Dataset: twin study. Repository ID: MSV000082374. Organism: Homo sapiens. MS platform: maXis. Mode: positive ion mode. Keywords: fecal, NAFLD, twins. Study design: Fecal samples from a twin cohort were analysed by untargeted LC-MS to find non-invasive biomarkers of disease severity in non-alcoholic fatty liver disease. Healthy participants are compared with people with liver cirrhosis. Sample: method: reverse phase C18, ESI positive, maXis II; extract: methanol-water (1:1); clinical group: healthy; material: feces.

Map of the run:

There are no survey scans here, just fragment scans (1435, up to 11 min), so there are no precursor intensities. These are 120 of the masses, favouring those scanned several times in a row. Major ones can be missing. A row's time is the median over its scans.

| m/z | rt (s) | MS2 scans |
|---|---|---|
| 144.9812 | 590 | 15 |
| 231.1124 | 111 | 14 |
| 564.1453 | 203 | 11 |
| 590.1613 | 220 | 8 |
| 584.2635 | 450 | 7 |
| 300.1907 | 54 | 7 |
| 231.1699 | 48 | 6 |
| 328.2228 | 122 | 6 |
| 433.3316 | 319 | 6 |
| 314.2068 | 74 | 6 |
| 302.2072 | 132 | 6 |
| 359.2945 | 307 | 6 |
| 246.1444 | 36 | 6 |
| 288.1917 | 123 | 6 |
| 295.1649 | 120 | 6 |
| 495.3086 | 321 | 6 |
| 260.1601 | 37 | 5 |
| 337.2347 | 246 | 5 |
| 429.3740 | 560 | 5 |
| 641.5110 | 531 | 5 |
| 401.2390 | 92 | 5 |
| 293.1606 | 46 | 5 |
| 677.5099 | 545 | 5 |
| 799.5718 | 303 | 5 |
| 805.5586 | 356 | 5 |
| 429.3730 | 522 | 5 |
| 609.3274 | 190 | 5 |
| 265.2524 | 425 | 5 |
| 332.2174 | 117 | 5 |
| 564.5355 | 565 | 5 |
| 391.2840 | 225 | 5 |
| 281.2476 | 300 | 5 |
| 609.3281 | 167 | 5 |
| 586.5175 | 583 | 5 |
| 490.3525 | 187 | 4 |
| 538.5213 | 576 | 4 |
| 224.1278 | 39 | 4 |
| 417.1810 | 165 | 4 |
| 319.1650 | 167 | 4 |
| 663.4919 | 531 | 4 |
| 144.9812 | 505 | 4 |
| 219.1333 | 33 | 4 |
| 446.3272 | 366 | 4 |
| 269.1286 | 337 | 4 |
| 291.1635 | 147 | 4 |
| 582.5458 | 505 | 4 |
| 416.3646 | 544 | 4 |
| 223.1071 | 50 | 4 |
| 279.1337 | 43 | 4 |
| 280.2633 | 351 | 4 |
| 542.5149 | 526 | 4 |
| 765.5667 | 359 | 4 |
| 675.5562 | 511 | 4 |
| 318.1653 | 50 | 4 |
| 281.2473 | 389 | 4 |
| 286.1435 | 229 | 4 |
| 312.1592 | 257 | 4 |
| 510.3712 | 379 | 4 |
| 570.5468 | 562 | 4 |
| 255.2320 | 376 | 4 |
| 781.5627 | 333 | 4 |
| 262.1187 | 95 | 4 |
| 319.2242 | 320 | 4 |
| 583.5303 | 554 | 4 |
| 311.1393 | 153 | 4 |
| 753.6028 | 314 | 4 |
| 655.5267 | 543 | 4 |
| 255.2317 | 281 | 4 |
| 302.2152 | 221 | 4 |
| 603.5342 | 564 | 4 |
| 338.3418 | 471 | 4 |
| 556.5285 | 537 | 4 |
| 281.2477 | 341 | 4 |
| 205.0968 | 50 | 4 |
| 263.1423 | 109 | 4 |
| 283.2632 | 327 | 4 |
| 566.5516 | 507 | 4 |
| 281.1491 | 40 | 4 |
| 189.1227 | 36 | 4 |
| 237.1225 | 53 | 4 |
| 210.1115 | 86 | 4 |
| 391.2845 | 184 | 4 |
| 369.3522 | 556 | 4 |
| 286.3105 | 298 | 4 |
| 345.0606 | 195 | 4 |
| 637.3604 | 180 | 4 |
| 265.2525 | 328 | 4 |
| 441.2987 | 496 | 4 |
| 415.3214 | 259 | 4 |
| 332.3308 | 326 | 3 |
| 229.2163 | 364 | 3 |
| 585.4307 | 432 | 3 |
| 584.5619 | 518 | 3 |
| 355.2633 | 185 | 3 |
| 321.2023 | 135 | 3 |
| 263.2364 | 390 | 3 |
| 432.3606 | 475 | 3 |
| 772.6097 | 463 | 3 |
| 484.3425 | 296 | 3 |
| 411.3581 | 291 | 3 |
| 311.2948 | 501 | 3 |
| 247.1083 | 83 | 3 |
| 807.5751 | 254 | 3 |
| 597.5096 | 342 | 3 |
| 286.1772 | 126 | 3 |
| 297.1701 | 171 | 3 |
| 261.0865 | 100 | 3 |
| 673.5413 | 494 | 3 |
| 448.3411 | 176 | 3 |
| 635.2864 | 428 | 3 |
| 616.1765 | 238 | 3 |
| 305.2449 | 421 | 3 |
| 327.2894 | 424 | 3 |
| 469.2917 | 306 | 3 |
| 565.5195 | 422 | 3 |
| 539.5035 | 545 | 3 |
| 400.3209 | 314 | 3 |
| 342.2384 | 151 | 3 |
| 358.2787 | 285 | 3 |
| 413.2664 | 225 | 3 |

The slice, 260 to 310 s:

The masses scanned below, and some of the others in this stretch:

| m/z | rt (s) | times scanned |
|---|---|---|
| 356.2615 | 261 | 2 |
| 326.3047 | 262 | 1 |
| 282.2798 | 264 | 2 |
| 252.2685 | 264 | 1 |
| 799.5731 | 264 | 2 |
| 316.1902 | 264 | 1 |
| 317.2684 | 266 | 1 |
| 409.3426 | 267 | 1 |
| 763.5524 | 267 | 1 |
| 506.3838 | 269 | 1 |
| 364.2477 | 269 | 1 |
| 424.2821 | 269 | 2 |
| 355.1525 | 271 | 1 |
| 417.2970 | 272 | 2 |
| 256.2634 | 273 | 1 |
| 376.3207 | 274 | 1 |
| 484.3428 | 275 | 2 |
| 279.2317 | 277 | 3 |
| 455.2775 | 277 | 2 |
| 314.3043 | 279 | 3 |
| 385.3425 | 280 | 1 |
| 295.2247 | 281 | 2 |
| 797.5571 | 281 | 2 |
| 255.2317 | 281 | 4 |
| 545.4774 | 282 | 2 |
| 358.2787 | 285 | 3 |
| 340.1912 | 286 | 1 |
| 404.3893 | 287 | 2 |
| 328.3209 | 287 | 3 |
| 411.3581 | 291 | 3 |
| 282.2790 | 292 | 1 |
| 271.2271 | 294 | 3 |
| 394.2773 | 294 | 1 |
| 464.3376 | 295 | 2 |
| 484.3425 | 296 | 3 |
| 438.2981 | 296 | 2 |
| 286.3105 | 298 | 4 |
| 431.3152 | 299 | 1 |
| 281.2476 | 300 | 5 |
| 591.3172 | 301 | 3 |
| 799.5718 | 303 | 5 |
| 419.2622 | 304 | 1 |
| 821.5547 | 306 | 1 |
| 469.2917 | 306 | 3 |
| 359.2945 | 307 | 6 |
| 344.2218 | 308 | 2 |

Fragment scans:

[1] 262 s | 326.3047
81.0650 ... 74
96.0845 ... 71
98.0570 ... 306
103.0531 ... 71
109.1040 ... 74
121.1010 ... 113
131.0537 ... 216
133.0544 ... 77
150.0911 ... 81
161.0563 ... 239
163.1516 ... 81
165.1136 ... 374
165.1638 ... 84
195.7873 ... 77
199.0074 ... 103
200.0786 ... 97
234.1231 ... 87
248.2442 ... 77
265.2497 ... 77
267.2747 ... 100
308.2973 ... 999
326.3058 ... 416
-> Composition C20H40NO2+; not identified further.

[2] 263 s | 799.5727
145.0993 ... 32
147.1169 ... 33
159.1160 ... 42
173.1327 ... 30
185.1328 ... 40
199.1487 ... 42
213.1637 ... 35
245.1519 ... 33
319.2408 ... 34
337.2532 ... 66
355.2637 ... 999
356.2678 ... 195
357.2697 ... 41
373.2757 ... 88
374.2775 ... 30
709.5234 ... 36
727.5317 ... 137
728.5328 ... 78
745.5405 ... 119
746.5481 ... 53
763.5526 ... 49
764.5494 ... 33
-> Best ion formula, uncertain: C48H79O9+. A better scan would help confirm this.

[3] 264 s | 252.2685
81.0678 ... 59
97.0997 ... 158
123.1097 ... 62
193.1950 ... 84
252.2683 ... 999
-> Best ion formula, uncertain: C17H34N+.

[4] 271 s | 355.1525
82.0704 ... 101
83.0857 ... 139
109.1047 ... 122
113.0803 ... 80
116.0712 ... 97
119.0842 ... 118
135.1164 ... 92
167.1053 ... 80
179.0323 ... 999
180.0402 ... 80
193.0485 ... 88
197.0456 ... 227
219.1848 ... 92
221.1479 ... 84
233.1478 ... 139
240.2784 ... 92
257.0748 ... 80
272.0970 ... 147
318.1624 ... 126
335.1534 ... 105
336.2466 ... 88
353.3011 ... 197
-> Best ion formula, uncertain: C21H23O5+. (p = 0.66).
Peak assignments: 193.0485: C10H9O4+; 179.0323: C9H7O4+; 167.1053: C10H15O2+; 135.1164: C10H15+; 119.0842: C9H11+; 83.0857: C6H11+

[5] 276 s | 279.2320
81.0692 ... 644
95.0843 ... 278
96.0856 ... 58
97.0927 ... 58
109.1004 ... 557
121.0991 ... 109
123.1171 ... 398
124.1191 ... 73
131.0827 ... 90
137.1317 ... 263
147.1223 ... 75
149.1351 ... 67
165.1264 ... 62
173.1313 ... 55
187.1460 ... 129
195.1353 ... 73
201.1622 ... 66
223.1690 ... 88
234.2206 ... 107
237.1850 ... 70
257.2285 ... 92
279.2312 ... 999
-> Composition C18H31O2+; not identified further. (p = 1.00).
Peak assignments: 279.2312: precursor; 237.1850: C15H25O2+ loss of C3H6; 223.1690: C14H23O2+ loss of C4H8; 201.1622: C15H21+; 165.1264: C11H17O+; 137.1317: C10H17+; 123.1171: C9H15+; 109.1004: C8H13+; 95.0843: C7H11+; 81.0692: C6H9+

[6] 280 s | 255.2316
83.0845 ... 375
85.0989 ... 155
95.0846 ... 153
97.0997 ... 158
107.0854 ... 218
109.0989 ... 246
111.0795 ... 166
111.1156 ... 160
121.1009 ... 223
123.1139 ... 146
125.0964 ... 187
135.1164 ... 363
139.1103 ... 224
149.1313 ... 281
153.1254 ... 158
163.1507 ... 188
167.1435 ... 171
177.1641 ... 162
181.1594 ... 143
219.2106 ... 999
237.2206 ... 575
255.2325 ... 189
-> Composition C16H31O2+; not identified further. (p = 1.00).
Peak assignments: 255.2325: precursor; 237.2206: C16H29O+ loss of H2O; 219.2106: C16H27+ loss of 2 H2O; 177.1641: C13H21+; 139.1103: C9H15O+; 135.1164: C10H15+; 125.0964: C8H13O+; 121.1009: C9H13+; 111.1156: C8H15+; 111.0795: C7H11O+; 107.0854: C8H11+; 95.0846: C7H11+; 83.0845: C6H11+

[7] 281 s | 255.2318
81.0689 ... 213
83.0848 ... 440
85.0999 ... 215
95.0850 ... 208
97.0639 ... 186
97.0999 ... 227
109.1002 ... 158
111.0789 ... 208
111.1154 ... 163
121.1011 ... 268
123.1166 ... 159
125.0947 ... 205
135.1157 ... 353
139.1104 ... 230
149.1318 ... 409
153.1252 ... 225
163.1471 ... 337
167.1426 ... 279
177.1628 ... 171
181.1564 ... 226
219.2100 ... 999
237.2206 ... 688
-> Composition C16H31O2+; not identified further. (p = 1.00).
Peak assignments: 237.2206: C16H29O+ loss of H2O; 219.2100: C16H27+ loss of 2 H2O; 177.1628: C13H21+; 167.1426: C11H19O+ loss of C5H12O; 139.1104: C9H15O+; 135.1157: C10H15+; 125.0947: C8H13O+; 123.1166: C9H15+; 121.1011: C9H13+; 111.1154: C8H15+; 109.1002: C8H13+; 97.0999: C7H13+; 97.0639: C6H9O+; 95.0850: C7H11+; 83.0848: C6H11+; 81.0689: C6H9+

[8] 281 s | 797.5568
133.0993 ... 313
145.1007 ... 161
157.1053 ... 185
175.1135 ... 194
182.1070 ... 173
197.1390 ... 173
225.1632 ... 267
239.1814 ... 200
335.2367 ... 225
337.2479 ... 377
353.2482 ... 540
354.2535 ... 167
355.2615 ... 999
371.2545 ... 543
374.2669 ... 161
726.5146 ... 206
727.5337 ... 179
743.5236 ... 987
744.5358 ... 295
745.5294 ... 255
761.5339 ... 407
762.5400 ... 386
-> Precursor loses 2 H2O to 761.5339, 3 H2O to 743.5236. Small ions: 145.1007 C11H13+.

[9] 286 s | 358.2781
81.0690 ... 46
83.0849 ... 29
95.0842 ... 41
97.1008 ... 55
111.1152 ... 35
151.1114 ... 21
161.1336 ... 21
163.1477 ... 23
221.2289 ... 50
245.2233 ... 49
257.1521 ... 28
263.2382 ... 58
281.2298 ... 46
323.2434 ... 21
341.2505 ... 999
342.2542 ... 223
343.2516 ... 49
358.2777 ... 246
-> Best ion formula, uncertain: C20H40NO2S+. A better scan would help confirm this. (p = 0.74).
Peak assignments: 358.2777: precursor; 341.2505: C20H37O2S+ loss of NH3; 281.2298: C18H33S+ loss of C2H7NO2; 97.1008: C7H13+; 95.0842: C7H11+; 81.0690: C6H9+

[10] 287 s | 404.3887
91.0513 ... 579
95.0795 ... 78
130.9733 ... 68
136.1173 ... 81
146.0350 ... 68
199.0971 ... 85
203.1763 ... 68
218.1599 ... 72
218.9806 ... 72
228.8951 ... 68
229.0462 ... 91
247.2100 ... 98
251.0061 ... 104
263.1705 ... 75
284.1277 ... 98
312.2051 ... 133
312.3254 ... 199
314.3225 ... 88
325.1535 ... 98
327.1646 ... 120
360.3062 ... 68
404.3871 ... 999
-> Best ion formula, uncertain: C27H50NO+.

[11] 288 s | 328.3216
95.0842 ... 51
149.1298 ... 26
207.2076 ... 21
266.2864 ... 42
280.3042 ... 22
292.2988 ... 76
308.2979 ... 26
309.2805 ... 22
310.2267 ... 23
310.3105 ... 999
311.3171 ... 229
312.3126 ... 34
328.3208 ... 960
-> Composition C20H42NO2+; not identified further. (p = 0.98).
Peak assignments: 328.3208: precursor; 310.3105: C20H40NO+ loss of H2O; 292.2988: C20H38N+ loss of 2 H2O; 95.0842: C7H11+

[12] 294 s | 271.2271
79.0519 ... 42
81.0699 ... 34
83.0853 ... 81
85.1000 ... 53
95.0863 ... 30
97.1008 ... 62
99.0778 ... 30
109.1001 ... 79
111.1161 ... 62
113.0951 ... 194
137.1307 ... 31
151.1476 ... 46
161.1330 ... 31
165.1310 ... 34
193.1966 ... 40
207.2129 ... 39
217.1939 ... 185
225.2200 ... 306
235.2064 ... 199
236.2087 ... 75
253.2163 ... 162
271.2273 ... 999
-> Likely formula C16H30O3 ([M+H]+, ion C16H31O3+). (p = 0.93).
Chance of each structure for C16H30O3 [M+H]+: 10-keto palmitic acid, CCCCCCC(=O)CCCCCCCCC(=O)O (0.27); none of these (0.73)
Peak assignments: 271.2273: precursor; 253.2163: C16H29O2+ loss of H2O; 225.2200: C15H29O+ loss of CH2O2; 217.1939: C16H25+ loss of 3 H2O; 151.1476: C11H19+; 113.0951: C7H13O+; 111.1161: C8H15+; 109.1001: C8H13+; 97.1008: C7H13+; 85.1000: C6H13+; 83.0853: C6H11+; 81.0699: C6H9+

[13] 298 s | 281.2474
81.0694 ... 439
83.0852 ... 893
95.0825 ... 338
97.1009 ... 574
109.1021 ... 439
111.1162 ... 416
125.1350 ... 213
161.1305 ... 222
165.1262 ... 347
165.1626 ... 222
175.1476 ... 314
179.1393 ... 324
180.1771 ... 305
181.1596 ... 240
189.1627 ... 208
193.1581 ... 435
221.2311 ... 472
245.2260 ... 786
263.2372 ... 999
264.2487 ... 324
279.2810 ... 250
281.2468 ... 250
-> A weak lead: FA 18:2, C18H32O2, [M+H]+.

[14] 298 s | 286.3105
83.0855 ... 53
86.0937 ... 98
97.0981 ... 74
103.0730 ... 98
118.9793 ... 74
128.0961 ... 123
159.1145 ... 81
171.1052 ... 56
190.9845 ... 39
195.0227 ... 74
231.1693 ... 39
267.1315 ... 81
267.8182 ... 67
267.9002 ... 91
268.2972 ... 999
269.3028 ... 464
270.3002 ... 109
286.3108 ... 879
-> Composition C18H40NO+; not identified further. A better scan would help confirm this.

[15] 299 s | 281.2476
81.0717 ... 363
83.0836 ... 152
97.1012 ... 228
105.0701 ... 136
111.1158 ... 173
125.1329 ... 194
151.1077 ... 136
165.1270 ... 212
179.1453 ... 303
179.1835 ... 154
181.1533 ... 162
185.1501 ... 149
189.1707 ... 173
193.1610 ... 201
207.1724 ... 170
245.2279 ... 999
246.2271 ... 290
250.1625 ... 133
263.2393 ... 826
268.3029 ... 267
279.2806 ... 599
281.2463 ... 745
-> Composition C18H33O2+; not identified further.

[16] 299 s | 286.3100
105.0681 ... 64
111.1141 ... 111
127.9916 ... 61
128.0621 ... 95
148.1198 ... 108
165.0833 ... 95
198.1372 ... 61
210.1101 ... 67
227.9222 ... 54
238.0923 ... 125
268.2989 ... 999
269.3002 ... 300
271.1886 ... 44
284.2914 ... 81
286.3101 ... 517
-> A weak lead: SPB 18:0;O, C18H39NO, [M+H]+. A better scan would help confirm this. (p = 0.66).
Peak assignments: 286.3101: precursor; 268.2989: C18H38N+ loss of H2O

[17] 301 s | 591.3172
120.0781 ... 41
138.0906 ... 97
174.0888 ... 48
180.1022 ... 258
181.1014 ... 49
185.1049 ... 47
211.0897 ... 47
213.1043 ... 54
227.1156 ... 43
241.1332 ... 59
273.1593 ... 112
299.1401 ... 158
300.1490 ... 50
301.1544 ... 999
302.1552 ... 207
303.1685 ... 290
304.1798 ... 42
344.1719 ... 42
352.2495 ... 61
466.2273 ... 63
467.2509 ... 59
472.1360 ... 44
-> Best ion formula, uncertain: C33H43N4O6+. (p = 0.55).
Peak assignments: 467.2509: C27H35N2O5+; 304.1798: C20H22N3+; 303.1685: C17H23N2O3+; 301.1544: C17H21N2O3+; 300.1490: C20H18N3+; 299.1401: C20H17N3+•; 273.1593: C16H21N2O2+; 241.1332: C15H17N2O+; 181.1014: C14H13+; 180.1022: C10H14NO2+; 138.0906: C8H12NO+

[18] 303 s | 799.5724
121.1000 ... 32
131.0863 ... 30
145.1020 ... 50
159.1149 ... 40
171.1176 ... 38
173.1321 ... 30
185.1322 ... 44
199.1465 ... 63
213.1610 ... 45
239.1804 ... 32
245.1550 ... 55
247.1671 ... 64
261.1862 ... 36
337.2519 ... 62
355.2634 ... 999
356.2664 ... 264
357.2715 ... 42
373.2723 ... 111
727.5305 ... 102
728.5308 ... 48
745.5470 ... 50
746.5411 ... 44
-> Likely formula C48H78O9 ([M+H]+, ion C48H79O9+). A better scan would help confirm this. (p = 0.82).
Chance of each structure for C48H78O9 [M+H]+: CC(CCC(=O)OC1CCC2(C)C(C1)CC(O)C1C2CC(O)C2(C)C(C(C)CCC(=O)O)CCC12)C1CCC2C3C(O)CC4CC(O)CCC4(C)C3CC(O)C12C (0.39); CC(CCC(=O)OC(=O)CCC(C)C1CCC2C3C(O)CC4CC(O)CCC4(C)C3CC(O)C12C)C1CCC2C3C(O)CC4CC(O)CCC4(C)C3CC(O)C12C (0.06); none of these (0.55)
Peak assignments: 373.2723: C24H37O3+; 355.2634: C24H35O2+; 337.2519: C24H33O+; 199.1465: C15H19+; 185.1322: C14H17+

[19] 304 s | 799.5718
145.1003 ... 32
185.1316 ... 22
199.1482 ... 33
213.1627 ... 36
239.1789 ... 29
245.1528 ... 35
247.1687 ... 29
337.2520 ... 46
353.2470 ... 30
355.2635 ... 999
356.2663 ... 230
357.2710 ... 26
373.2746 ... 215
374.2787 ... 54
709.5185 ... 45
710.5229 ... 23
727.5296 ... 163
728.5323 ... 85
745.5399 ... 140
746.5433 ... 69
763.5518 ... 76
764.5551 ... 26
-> Best ion formula, uncertain: C48H79O9+.

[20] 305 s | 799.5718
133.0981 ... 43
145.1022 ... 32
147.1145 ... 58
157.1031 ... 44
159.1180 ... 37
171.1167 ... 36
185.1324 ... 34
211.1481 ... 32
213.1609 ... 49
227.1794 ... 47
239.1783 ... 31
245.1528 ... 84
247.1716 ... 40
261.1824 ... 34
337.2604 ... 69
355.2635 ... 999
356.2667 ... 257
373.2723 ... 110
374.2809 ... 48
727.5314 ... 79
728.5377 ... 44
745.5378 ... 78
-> Best ion formula, uncertain: C48H79O9+. A better scan would help confirm this.

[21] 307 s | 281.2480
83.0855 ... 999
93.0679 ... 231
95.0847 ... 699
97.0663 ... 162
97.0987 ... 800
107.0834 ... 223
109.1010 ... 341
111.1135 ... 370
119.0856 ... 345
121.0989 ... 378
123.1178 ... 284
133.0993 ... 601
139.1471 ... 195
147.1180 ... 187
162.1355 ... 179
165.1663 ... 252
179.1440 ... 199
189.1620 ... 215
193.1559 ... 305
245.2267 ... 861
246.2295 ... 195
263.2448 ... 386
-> Composition C18H33O2+; not identified further. Much of the strong signal is not assigned to this ion.

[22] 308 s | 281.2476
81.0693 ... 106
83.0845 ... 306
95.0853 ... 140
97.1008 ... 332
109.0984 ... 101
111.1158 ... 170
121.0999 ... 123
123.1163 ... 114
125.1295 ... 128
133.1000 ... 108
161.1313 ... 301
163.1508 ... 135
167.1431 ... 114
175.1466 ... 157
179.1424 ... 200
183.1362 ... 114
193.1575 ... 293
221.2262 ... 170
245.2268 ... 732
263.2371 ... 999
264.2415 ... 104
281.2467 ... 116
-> Likely formula C18H32O2 ([M+H]+, ion C18H33O2+). (p = 0.83).
Peak assignments: 281.2467: precursor; 263.2371: C18H31O+ loss of H2O; 221.2262: C16H29+ loss of C2H4O2; 193.1575: C13H21O+ loss of C5H12O; 179.1424: C12H19O+; 167.1431: C11H19O+; 133.1000: C10H13+; 123.1163: C9H15+; 121.0999: C9H13+; 111.1158: C8H15+; 97.1008: C7H13+; 95.0853: C7H11+; 83.0845: C6H11+; 81.0693: C6H9+

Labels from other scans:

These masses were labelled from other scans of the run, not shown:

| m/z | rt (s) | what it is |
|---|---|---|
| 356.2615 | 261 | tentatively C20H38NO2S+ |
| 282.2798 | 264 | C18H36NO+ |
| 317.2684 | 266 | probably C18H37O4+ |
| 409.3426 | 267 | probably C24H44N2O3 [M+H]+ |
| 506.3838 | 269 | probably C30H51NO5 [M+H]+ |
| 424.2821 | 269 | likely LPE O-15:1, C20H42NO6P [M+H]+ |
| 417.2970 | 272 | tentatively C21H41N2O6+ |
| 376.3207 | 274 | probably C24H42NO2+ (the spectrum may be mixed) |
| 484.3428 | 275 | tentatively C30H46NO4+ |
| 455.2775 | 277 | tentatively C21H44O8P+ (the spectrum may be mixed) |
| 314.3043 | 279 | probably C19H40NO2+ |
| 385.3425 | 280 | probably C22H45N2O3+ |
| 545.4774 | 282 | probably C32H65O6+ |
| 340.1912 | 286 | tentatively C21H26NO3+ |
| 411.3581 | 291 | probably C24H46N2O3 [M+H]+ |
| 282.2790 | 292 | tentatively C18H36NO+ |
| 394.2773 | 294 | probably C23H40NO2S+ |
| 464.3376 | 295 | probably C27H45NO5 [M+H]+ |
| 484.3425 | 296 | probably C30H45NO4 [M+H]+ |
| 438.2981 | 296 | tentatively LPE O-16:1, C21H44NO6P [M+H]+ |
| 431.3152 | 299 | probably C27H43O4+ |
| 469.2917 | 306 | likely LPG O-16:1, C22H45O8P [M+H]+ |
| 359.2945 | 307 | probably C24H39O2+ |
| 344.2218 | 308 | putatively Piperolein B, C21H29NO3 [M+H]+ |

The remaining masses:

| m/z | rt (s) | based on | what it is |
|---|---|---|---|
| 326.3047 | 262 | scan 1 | probably C20H40NO2+ |
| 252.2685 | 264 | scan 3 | tentatively C17H34N+ |
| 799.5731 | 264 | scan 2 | tentatively C48H79O9+ |
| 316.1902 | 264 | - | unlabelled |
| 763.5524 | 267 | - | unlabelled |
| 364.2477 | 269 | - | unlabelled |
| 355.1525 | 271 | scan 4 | tentatively C21H23O5+ |
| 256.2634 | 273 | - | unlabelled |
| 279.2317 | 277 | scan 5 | C18H31O2+ |
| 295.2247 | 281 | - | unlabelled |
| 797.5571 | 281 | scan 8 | unlabelled |
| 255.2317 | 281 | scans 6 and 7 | C16H31O2+ |
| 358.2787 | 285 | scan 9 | tentatively C20H40NO2S+ |
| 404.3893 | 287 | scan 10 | tentatively C27H50NO+ |
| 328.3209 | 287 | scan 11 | C20H42NO2+ |
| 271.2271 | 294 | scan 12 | probably C16H30O3 [M+H]+ |
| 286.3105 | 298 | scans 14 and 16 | tentatively SPB 18:0;O, C18H39NO [M+H]+ |
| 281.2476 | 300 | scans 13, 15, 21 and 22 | tentatively FA 18:2, C18H32O2 [M+H]+ |
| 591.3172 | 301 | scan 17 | tentatively C33H43N4O6+ |
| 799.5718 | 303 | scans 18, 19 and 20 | probably C48H78O9 [M+H]+ |
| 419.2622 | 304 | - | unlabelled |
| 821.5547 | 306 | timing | probably [M+Na]+ of the molecule that gives 799.5718 (C48H78O9) |

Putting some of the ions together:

- At 303 s, 2 masses probably come from one molecule, C48H78O9: 799.5718 [M+H]+ and 821.5547 [M+Na]+.